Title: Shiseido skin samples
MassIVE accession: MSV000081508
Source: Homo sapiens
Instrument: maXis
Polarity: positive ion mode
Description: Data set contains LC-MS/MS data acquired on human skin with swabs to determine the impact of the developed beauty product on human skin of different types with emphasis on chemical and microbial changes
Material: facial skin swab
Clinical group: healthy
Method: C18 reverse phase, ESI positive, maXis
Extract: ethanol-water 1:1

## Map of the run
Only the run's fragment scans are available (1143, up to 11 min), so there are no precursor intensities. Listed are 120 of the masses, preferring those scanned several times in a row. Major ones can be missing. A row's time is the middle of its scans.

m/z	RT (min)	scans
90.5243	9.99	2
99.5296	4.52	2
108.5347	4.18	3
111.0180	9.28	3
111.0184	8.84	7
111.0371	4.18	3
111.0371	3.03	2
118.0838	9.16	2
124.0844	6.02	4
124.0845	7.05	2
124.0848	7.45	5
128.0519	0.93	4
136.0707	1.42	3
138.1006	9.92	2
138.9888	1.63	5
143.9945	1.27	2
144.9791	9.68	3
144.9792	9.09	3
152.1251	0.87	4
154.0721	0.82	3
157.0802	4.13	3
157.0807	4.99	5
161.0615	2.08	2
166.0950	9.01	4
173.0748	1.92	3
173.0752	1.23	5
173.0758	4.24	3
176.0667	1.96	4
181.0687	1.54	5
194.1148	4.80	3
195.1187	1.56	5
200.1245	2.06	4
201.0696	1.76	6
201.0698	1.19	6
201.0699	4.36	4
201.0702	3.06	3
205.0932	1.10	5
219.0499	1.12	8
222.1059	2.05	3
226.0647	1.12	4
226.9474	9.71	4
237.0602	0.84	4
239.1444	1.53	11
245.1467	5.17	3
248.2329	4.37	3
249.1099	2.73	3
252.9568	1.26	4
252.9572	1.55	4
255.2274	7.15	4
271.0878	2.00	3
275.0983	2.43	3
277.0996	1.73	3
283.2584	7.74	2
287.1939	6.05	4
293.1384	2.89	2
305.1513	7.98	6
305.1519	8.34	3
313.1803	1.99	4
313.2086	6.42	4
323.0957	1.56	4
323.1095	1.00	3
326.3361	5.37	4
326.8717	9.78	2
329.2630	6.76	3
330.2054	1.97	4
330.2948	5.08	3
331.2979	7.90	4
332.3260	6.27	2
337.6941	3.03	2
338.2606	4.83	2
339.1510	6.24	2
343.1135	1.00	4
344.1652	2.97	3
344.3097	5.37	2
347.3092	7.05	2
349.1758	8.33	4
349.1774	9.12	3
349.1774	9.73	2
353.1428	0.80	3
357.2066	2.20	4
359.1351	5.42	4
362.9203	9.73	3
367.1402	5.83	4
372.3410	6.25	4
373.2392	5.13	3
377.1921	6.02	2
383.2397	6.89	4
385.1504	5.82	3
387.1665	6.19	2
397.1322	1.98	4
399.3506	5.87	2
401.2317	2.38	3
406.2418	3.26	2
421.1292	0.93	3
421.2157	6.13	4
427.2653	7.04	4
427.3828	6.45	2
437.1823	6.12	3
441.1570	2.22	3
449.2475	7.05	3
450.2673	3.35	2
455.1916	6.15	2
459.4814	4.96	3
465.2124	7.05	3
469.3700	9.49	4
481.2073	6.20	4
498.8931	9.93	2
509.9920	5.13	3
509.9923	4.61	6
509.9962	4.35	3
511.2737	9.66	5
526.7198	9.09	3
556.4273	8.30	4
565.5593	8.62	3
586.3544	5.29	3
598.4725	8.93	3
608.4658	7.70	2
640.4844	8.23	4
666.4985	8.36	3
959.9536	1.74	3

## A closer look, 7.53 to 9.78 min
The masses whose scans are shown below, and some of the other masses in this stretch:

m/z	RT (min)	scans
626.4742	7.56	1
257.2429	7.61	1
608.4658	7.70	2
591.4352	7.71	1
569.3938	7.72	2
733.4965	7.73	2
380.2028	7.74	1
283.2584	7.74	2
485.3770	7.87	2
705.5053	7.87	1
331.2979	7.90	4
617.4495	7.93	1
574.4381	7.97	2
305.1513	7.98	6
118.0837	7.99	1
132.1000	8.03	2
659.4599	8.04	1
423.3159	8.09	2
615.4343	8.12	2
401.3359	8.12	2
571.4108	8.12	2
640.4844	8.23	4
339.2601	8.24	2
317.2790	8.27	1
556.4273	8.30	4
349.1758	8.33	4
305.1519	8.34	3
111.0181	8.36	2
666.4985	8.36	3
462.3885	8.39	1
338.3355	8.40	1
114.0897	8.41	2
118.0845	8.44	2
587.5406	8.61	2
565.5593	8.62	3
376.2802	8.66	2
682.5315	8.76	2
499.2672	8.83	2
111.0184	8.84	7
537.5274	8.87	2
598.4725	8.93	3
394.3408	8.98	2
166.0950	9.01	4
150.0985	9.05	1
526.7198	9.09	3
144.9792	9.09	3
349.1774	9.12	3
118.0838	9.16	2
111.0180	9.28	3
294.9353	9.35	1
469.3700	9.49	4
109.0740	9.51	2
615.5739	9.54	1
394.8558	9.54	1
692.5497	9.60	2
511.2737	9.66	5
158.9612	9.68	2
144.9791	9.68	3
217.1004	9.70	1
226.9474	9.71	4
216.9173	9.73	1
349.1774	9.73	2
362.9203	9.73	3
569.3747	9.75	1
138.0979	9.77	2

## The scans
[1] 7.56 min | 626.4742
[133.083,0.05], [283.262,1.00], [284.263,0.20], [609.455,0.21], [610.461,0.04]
Ion formula probably C32H66NO10+. What was isolated is the M+2 isotope of that ion. Confidence 0.56.

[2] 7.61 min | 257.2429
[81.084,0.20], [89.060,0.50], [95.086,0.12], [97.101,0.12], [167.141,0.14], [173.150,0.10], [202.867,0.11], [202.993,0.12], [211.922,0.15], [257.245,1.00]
Unknown.

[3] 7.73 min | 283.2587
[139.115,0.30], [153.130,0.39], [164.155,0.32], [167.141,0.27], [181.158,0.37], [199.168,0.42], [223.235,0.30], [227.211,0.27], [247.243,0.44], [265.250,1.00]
Precursor loses H2O to 265.250, C2H4O2 to 223.235.

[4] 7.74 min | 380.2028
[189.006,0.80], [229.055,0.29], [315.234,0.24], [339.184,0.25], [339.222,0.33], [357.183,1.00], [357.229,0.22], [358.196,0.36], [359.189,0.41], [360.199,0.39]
Precursor loses HF to 360.199.

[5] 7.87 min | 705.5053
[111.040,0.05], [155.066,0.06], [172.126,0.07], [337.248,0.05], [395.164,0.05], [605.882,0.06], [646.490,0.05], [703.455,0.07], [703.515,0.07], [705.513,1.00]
Ion formula probably C36H74NaO11+. This ion alone may not settle the call.

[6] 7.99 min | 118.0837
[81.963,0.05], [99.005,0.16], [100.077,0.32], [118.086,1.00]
Ion formula probably C5H12NO2+. Confidence 0.86.
Peak assignments: 100.077 = C5H10NO+; 118.086 = C5H12NO2+ precursor

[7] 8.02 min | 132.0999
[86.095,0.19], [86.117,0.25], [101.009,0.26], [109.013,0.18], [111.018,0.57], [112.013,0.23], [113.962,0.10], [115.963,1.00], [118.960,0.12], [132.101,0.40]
Precursor loses CH2O2 to 86.095. Fragments with one fitting formula: 86.095 C5H12N+. Commonly read as 86.095 (leucine or isoleucine immonium), though other structures fit.

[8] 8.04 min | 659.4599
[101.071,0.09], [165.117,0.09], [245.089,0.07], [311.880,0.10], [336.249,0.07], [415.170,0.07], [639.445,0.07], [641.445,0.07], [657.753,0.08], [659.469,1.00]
Precursor loses H2O to 641.445. Fragments with one fitting formula: 101.071 C4H9N2O+.

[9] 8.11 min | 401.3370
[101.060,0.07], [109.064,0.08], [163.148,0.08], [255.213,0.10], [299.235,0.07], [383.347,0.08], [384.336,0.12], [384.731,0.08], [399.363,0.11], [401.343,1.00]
Ion formula probably C27H45O2+. This scan alone may not settle the call.

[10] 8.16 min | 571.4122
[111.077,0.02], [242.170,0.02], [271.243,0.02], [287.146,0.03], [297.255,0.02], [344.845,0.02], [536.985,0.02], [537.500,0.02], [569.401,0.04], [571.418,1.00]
Ion formula probably C30H60NaO8+. This ion alone may not settle the call.

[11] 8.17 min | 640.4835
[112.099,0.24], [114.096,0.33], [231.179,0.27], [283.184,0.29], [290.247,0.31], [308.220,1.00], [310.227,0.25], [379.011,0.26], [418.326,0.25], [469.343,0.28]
Unknown.

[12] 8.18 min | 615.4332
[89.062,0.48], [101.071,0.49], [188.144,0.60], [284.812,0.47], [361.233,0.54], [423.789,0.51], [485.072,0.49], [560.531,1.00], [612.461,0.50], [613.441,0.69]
Fragments with one fitting formula: 101.071 C4H9N2O+, 89.062 C4H9O2+. Commonly read as 89.062 (polyethylene glycol unit), though other structures fit.

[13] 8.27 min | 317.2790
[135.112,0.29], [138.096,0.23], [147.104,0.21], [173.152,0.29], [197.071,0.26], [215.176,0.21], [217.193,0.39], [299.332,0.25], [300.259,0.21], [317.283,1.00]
Formula candidates: C17H37N2O3+ 0.08.

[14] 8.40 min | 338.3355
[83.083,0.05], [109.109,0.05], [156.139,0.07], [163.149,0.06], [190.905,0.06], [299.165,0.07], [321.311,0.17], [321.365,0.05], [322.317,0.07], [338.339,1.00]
Precursor loses NH3 to 321.311.

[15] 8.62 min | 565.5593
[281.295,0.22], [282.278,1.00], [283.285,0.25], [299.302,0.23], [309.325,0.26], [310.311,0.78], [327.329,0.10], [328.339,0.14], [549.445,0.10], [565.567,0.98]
[M+H]+ of C36H72N2O2; probably N-[2-(hexadecanoylamino)ethyl]octadecanamide, CCCCCCCCCCCCCCCCCC(=O)NCCNC(=O)CCCCCCCCCCCCCCC or a near isomer. Confidence 0.73. Likely class: Fatty Acyls.
Peak assignments: 281.295 = C18H37N2+; 282.278 = C18H36NO+; 309.325 = C20H41N2+; 310.311 = C20H40NO+; 327.329 = C21H43O2+; 565.567 = C36H73N2O2+ precursor

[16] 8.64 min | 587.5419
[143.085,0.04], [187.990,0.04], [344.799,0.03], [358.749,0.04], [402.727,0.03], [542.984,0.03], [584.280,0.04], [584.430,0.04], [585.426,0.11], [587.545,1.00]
Elutes with scan 15, and together they fit one molecule, C36H72N2O2, as [M+H]+ there and [M+Na]+ here. That would make the ion C36H72N2NaO2+.

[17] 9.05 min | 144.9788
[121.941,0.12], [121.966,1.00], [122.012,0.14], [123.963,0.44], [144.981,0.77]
Likely inorganic or metal-containing ion. This scan alone may not settle the call. Confidence 0.72.

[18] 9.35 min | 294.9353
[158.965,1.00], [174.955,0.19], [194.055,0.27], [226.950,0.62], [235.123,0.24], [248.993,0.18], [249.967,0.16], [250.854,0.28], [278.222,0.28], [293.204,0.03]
Likely salt cluster ion: C4H4O8Na5+. This scan alone may not settle the call. Confidence 0.94.

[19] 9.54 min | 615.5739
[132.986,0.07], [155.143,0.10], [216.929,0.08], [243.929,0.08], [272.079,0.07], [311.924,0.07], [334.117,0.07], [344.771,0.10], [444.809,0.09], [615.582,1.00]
Ion formula probably C38H76N2NaO2+. This ion alone may not settle the call.

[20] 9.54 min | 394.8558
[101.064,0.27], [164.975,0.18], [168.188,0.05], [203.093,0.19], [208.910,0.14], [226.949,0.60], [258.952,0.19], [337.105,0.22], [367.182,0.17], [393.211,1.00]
Likely inorganic or metal-containing ion. This scan alone may not settle the call. Confidence 0.76.

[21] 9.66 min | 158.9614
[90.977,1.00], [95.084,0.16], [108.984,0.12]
Likely salt cluster ion. This scan alone may not settle the call. Confidence 0.76.

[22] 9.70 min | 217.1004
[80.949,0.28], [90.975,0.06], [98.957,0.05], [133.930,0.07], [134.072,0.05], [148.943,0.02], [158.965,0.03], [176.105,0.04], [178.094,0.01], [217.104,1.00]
Likely inorganic or metal-containing ion. This scan alone may not settle the call. Confidence 0.76.

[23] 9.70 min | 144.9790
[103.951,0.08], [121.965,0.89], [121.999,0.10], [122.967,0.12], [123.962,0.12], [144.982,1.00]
Likely inorganic or metal-containing ion. This scan alone may not settle the call. Confidence 0.73.

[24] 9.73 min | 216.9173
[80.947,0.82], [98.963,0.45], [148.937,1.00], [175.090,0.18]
Likely inorganic or metal-containing ion. This scan alone may not settle the call. Confidence 0.78.

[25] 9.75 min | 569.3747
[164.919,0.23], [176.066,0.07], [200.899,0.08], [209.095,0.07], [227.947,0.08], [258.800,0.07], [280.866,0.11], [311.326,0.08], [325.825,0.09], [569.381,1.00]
Ion formula probably C33H54NaO6+. This ion alone may not settle the call.

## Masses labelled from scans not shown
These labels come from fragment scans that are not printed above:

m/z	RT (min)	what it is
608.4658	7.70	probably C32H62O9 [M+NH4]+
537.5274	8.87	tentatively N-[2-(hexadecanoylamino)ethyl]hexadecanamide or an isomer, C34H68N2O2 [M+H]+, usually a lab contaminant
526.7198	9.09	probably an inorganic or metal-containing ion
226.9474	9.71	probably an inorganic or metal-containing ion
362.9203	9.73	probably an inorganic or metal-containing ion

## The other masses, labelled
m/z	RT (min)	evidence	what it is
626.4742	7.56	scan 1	perhaps an isotope peak of C32H66NO10+
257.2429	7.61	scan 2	unlabelled
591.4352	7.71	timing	probably [M+H]+ of the molecule that gives 608.4658 (C32H62O9)
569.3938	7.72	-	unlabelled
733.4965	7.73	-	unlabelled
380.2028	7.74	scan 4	unlabelled
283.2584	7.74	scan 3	unlabelled
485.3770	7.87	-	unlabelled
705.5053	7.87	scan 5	tentatively C36H74NaO11+
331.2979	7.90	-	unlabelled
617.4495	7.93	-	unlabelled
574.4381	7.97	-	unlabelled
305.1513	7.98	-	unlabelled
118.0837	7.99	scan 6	tentatively C5H12NO2+
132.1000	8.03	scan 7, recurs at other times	unlabelled (perhaps background, or a peak's tail)
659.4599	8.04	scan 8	unlabelled
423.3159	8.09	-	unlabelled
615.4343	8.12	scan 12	unlabelled
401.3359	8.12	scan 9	tentatively C27H45O2+
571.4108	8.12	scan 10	tentatively C30H60NaO8+
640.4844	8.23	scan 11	unlabelled
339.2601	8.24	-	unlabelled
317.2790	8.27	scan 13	unlabelled
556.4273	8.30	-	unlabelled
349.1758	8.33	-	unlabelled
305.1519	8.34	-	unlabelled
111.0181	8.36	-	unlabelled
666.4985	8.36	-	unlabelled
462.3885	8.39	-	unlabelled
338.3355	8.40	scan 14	unlabelled
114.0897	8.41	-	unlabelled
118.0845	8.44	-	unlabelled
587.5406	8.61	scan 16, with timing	probably [M+Na]+ of the molecule that gives 565.5593 (likely N-[2-(hexadecanoylamino)ethyl]octadecanamide or an isomer), usually a lab contaminant
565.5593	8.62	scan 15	likely N-[2-(hexadecanoylamino)ethyl]octadecanamide or an isomer, C36H72N2O2 [M+H]+, usually a lab contaminant
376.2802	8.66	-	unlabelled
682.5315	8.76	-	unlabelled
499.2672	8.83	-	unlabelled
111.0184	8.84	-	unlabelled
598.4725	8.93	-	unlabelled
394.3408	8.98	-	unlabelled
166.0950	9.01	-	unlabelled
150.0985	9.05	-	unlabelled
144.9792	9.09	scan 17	probably an inorganic or metal-containing ion
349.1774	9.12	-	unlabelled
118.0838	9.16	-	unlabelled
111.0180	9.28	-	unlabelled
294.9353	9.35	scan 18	probably a salt cluster ion
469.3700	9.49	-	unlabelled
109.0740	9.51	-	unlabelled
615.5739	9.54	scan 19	tentatively C38H76N2NaO2+
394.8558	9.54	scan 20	probably an inorganic or metal-containing ion
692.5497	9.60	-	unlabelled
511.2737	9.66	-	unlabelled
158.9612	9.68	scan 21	probably a salt cluster ion
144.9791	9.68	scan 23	probably an inorganic or metal-containing ion
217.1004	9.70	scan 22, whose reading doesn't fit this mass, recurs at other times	unlabelled (perhaps background, or a peak's tail)
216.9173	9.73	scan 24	probably an inorganic or metal-containing ion
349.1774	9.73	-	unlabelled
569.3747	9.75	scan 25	tentatively C33H54NaO6+
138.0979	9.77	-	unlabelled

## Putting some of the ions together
- At 7.70 min, 2 masses probably come from one molecule, C32H62O9: 608.4658 [M+NH4]+ and 591.4352 [M+H]+.
- At 8.62 min, 2 masses probably come from one molecule, likely N-[2-(hexadecanoylamino)ethyl]octadecanamide or an isomer (C36H72N2O2), usually a lab contaminant: 565.5593 [M+H]+ and 587.5406 [M+Na]+.